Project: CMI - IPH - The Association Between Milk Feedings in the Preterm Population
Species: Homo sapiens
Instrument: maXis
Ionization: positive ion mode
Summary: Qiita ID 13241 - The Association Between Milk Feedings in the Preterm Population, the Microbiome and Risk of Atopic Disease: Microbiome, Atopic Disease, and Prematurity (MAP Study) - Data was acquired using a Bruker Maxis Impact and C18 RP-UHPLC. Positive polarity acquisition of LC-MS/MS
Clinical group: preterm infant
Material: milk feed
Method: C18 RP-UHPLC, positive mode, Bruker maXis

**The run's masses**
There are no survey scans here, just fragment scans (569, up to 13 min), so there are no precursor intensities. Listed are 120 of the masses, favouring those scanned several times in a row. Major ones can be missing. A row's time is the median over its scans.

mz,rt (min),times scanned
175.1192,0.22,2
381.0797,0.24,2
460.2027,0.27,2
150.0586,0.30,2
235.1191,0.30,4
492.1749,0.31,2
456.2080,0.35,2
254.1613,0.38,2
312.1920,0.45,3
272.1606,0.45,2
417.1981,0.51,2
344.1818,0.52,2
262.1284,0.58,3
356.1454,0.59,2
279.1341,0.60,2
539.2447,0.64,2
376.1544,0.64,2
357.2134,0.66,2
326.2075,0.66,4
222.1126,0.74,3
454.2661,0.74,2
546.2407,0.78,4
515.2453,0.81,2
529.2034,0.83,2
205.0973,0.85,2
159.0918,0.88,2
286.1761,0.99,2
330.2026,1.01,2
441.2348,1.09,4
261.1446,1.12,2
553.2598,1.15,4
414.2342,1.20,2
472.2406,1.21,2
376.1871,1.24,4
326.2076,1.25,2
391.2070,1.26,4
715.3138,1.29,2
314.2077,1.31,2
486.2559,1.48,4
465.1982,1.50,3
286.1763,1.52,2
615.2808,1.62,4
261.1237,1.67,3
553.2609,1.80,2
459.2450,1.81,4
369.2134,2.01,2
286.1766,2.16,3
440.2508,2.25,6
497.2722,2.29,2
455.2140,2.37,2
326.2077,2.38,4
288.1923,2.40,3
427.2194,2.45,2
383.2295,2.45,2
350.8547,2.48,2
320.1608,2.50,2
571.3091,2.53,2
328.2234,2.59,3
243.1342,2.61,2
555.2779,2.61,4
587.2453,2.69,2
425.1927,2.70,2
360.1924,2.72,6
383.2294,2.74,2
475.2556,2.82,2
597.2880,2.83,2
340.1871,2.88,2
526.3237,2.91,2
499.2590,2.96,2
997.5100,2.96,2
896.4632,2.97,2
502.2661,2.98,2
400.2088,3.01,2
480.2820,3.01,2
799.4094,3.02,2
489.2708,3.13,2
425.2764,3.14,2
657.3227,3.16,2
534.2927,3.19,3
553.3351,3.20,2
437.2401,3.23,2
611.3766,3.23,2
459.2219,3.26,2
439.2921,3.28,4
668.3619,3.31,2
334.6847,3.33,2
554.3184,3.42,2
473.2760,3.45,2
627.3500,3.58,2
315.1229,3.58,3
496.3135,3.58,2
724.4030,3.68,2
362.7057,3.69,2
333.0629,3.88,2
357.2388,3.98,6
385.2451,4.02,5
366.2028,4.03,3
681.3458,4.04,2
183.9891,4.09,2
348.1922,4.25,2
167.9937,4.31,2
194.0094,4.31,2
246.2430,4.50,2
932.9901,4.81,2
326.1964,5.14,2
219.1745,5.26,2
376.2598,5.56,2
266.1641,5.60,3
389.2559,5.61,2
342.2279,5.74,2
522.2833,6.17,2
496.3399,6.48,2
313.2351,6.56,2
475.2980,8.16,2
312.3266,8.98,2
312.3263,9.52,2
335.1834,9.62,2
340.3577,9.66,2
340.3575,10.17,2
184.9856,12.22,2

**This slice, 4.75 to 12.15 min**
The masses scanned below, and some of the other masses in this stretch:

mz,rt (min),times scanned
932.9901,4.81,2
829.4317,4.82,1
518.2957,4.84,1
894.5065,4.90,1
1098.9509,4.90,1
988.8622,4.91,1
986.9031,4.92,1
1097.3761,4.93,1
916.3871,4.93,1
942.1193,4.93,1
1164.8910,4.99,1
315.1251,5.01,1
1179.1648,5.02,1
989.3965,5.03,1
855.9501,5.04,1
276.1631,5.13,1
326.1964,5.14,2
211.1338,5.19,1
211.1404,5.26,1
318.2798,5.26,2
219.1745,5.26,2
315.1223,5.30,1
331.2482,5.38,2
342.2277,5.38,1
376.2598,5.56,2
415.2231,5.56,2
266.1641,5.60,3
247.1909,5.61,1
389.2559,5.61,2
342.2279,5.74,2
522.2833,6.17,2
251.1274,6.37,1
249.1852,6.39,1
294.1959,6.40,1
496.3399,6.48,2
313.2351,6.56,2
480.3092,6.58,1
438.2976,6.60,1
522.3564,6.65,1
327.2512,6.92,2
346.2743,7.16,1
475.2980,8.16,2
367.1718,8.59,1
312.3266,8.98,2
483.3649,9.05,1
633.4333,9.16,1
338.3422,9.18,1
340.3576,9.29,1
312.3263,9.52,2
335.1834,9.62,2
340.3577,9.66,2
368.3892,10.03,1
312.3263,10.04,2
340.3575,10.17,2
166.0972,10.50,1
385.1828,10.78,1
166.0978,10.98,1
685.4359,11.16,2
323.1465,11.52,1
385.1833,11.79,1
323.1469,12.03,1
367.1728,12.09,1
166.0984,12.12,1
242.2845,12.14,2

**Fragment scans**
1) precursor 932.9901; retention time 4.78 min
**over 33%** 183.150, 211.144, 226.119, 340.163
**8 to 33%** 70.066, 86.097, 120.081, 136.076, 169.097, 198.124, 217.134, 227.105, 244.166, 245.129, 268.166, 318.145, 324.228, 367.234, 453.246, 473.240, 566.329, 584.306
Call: Fragments with one fitting formula: 169.097 C8H13N2O2+, 136.076 C8H10NO+, 120.081 C8H10N+. Possible markers: 136.076 (tyrosine immonium), 120.081 (phenylalanine immonium).

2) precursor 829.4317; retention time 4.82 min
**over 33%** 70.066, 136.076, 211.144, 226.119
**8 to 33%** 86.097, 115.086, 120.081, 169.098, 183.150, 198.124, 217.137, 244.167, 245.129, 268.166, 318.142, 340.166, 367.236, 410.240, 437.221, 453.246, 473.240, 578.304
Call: Fragments with one fitting formula: 169.098 C8H13N2O2+, 136.076 C8H10NO+, 120.081 C8H10N+, 115.086 C5H11N2O+, 86.097 C5H12N+. Possible markers: 136.076 (tyrosine immonium), 120.081 (phenylalanine immonium), 86.097 (leucine or isoleucine immonium).

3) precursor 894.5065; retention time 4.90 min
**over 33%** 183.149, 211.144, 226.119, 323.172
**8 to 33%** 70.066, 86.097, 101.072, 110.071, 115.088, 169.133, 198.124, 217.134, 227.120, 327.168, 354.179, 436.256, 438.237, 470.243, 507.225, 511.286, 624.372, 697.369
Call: Fragments with one fitting formula: 110.071 C5H8N3+, 101.072 C4H9N2O+, 86.097 C5H12N+. Possible markers: 110.071 (histidine immonium), 86.097 (leucine or isoleucine immonium).

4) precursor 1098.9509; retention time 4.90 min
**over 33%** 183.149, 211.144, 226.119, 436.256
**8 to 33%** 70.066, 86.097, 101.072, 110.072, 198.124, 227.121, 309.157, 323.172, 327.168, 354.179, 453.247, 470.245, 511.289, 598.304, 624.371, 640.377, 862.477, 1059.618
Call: Fragments with one fitting formula: 110.072 C5H8N3+, 101.072 C4H9N2O+. Possible markers: 110.072 (histidine immonium).

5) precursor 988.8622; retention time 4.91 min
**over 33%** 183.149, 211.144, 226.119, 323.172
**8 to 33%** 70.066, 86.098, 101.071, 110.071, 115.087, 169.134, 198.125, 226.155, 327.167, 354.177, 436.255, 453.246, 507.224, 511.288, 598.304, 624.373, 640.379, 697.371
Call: Fragments with one fitting formula: 169.134 C9H17N2O+, 115.087 C5H11N2O+, 110.071 C5H8N3+, 101.071 C4H9N2O+. Possible markers: 110.071 (histidine immonium).

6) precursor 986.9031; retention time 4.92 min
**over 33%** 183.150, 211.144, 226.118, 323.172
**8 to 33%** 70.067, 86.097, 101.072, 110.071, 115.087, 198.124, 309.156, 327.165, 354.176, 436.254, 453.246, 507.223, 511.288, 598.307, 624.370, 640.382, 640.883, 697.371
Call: Fragments with one fitting formula: 115.087 C5H11N2O+, 110.071 C5H8N3+, 101.072 C4H9N2O+, 86.097 C5H12N+. Possible markers: 110.071 (histidine immonium), 86.097 (leucine or isoleucine immonium).

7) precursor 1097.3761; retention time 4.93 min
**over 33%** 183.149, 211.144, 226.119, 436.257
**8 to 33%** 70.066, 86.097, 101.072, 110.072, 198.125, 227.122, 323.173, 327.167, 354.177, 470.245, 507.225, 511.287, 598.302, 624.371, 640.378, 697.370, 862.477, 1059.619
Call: Fragments with one fitting formula: 110.072 C5H8N3+, 101.072 C4H9N2O+. Possible markers: 110.072 (histidine immonium).

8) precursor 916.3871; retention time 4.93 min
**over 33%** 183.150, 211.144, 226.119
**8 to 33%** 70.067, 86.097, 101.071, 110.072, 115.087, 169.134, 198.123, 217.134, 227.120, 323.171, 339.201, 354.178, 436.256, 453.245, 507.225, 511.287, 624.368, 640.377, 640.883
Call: Fragments with one fitting formula: 169.134 C9H17N2O+, 115.087 C5H11N2O+, 110.072 C5H8N3+, 101.071 C4H9N2O+, 86.097 C5H12N+. Possible markers: 110.072 (histidine immonium), 86.097 (leucine or isoleucine immonium).

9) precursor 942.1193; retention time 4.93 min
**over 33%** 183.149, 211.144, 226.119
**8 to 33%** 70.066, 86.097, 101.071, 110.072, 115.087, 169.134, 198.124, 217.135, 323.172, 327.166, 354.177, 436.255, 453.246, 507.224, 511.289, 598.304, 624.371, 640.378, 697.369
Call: Fragments with one fitting formula: 169.134 C9H17N2O+, 115.087 C5H11N2O+, 110.072 C5H8N3+, 101.071 C4H9N2O+, 86.097 C5H12N+. Possible markers: 110.072 (histidine immonium), 86.097 (leucine or isoleucine immonium).

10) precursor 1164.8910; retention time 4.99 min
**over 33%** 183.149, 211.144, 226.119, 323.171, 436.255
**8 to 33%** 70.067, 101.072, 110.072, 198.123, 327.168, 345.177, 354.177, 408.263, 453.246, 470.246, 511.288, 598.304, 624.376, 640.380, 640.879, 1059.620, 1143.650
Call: No confident match or formula.

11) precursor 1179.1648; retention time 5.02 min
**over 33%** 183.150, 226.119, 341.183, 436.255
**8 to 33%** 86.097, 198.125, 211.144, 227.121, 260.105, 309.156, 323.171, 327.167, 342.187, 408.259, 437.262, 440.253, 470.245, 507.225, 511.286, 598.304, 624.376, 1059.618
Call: Fragments with one fitting formula: 86.097 C5H12N+.

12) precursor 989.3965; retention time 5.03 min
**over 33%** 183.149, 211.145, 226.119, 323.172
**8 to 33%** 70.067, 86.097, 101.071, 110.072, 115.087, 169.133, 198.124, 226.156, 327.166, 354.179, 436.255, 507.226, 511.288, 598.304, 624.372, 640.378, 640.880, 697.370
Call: Fragments with one fitting formula: 115.087 C5H11N2O+, 110.072 C5H8N3+, 101.071 C4H9N2O+, 86.097 C5H12N+. Possible markers: 110.072 (histidine immonium), 86.097 (leucine or isoleucine immonium).

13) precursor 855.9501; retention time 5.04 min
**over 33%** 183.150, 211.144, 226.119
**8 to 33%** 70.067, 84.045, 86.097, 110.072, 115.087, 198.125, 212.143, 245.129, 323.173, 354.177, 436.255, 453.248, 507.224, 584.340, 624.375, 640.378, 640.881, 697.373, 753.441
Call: Fragments with one fitting formula: 115.087 C5H11N2O+, 86.097 C5H12N+. Possible markers: 86.097 (leucine or isoleucine immonium).

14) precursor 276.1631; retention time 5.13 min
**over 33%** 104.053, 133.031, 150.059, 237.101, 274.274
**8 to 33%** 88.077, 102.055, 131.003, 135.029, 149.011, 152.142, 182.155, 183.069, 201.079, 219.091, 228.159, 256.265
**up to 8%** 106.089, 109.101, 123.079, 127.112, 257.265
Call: The ion is C13H26NO3S+.

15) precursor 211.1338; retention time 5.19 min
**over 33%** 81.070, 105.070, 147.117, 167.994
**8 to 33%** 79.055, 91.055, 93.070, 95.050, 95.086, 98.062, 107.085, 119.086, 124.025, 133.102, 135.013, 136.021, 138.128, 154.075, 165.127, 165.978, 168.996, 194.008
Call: Tentative composition C12H19O3+.
Fragment ions:
  79.055: C6H7+
  81.070: C6H9+
  91.055: C7H7+
  93.070: C7H9+
  95.050: C6H7O+
  95.086: C7H11+
  105.070: C8H9+
  107.085: C8H11+
  119.086: C9H11+ loss of C3H8O3
  133.102: C10H13+ loss of C2H6O3
  147.117: C11H15+ loss of CH2O2 + H2O
  165.127: C11H17O+ loss of CH2O2
Chance of each structure for C12H18O3 [M+H]+:
  Jasmonic acid, CCC=CCC1C(=O)CCC1CC(=O)O, p=0.31
  not listed, p=0.69

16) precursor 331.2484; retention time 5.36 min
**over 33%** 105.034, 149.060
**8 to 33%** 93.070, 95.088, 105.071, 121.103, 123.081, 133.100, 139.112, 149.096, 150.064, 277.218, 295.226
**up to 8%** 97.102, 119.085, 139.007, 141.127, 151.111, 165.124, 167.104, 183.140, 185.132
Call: Formula candidates: C18H35O5+ 0.56. The first would be C18H34O5 as [M+H]+. Assuming C18H35O5+: fragment formulas: 277.218 C18H29O2+, 149.096 C10H13O+, 149.060 C9H9O2+, 139.112 C9H15O+, 123.081 C8H11O+, 119.085 C9H11+, 105.071 C8H9+, 105.034 C7H5O+, 97.102 C7H13+, 93.070 C7H9+.

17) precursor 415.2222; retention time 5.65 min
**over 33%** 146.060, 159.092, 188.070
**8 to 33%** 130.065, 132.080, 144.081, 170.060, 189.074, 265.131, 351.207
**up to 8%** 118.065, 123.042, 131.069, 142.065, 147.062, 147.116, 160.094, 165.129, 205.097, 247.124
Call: Ion C23H31N2O5+, likely [M+H]+ of C23H30N2O5; structure open. Likely class: Carboxylic acids and derivatives.
Fragment ions:
  130.065: C9H8N+
  142.065: C10H8N+
  144.081: C10H10N+
  146.060: C9H8NO+
  159.092: C10H11N2+
  170.060: C11H8NO+
  188.070: C11H10NO2+
  351.207: C22H27N2O2+ loss of CH2O2 + H2O

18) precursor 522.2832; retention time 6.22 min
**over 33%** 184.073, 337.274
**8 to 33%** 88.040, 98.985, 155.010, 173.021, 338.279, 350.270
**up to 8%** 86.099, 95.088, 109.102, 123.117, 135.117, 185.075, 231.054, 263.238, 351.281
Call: Tentatively the lipid LPS 18:2 (C24H44NO9P, [M+H]+).
Fragment ions:
  88.040: C3H6NO2+
  98.985: H4O4P+
  109.102: C8H13+
  123.117: C9H15+
  173.021: C3H10O6P+
  184.073: C5H15NO4P+
  263.238: C18H31O+
  337.274: C21H37O3+
  350.270: C21H36NO3+

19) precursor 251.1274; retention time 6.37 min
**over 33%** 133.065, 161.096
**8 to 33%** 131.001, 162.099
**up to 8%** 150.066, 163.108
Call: Formula candidates: C14H19O4+ 0.17.

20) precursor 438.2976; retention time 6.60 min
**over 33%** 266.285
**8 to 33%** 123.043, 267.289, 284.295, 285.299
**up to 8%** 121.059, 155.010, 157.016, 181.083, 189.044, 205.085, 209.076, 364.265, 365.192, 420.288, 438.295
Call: Probably LPE O-16:1, C21H44NO6P, as [M+H]+. A better scan would help confirm this.
Fragment ions:
  266.285: C18H36N+
  284.295: C18H38NO+
  420.288: C21H43NO5P+ loss of H2O
  438.295: C21H45NO6P+ (precursor)

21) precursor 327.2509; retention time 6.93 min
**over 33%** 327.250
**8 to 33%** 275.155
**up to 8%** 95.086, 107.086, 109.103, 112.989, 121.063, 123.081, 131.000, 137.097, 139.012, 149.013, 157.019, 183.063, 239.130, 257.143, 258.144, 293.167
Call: Fragments with one fitting formula: 123.081 C8H11O+, 107.086 C8H11+.

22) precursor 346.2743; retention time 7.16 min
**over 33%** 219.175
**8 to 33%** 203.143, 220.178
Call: The ion is C22H36NO2+.
Fragment ions:
  203.143: C14H19O+
  219.175: C15H23O+

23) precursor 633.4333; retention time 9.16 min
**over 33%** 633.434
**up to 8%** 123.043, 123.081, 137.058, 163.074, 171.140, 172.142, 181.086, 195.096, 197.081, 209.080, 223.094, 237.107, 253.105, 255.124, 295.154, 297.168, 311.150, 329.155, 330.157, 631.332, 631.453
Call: Fragments with one fitting formula: 123.081 C8H11O+.

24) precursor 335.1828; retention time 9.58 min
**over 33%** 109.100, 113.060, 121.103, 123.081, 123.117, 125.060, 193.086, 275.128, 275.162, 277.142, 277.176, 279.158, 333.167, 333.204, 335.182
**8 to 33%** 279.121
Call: Tentative composition C17H28NaO5+. Likely class: Prenol lipids. A better scan would help confirm this.
Fragment ions:
  113.060: C6H9O2+
  121.103: C9H13+
  123.081: C8H11O+
  123.117: C9H15+
  125.060: C7H9O2+
  193.086: C11H13O3+
  275.162: C15H24NaO3+ loss of C2H4O2
  277.142: C14H22NaO4+ loss of C3H6O
  279.121: C13H20NaO5+ loss of C4H8
  279.158: C14H24NaO4+ loss of C3H4O
  335.182: C17H28NaO5+ (precursor)

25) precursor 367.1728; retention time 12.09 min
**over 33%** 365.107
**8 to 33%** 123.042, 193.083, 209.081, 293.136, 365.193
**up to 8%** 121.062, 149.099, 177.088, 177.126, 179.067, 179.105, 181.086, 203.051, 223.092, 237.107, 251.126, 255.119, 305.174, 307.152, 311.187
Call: Tentative composition C17H28NaO7+. The call may need more than this one scan. Much of the strong signal is not assigned to this ion.

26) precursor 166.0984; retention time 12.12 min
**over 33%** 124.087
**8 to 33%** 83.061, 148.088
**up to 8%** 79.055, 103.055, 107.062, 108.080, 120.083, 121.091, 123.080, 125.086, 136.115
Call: Ion C8H12N3O+, likely [M+H]+ of C8H11N3O; structure open.
Fragment ions:
  79.055: C6H7+ loss of C2H5N3O
  83.061: C4H7N2+ loss of C4H5NO
  124.087: C6H10N3+ loss of C2H2O
  148.088: C8H10N3+ loss of H2O

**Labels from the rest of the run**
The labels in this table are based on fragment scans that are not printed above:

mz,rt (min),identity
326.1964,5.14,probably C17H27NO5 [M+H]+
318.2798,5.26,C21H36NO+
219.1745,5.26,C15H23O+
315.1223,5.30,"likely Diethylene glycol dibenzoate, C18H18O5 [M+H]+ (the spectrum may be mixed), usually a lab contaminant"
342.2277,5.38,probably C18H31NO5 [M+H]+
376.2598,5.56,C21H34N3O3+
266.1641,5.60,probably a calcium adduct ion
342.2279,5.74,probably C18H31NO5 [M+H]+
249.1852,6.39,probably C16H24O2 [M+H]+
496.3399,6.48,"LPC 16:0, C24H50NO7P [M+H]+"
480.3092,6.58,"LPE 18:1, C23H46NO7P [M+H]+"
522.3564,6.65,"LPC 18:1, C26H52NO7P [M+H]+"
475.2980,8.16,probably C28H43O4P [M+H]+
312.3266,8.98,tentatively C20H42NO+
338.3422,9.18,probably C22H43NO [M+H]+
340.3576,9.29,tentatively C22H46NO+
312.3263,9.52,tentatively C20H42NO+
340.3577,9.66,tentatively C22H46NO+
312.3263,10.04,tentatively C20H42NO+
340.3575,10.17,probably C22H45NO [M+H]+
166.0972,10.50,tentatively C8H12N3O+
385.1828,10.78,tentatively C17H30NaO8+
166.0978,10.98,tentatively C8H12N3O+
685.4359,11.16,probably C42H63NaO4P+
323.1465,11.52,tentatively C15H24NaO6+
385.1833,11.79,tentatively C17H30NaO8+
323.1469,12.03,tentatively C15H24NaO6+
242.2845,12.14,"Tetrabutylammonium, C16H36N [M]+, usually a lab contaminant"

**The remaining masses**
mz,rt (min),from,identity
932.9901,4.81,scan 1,unlabelled
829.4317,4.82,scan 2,unlabelled
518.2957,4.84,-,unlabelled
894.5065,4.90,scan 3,unlabelled
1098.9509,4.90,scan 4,unlabelled
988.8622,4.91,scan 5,unlabelled
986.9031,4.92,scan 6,unlabelled
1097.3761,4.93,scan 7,unlabelled
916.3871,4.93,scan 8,unlabelled
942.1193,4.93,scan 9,unlabelled
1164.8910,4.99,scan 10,unlabelled
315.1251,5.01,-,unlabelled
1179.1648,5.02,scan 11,unlabelled
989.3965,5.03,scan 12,unlabelled
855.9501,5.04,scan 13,unlabelled
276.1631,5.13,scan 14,probably C13H26NO3S+
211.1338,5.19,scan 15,tentatively C12H19O3+
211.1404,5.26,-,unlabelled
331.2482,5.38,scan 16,unlabelled
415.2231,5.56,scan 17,probably C23H30N2O5 [M+H]+
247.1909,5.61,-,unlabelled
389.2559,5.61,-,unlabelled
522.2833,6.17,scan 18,"tentatively LPS 18:2, C24H44NO9P [M+H]+"
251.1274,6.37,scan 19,unlabelled
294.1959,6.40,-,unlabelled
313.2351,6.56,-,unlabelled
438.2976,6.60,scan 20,"likely LPE O-16:1, C21H44NO6P [M+H]+"
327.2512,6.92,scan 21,unlabelled
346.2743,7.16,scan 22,C22H36NO2+
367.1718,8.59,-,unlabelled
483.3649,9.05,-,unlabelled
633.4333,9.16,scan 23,unlabelled
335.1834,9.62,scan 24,tentatively C17H28NaO5+
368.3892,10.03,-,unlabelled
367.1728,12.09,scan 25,tentatively C17H28NaO7+ (the spectrum may be mixed)
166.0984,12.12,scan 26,probably C8H11N3O [M+H]+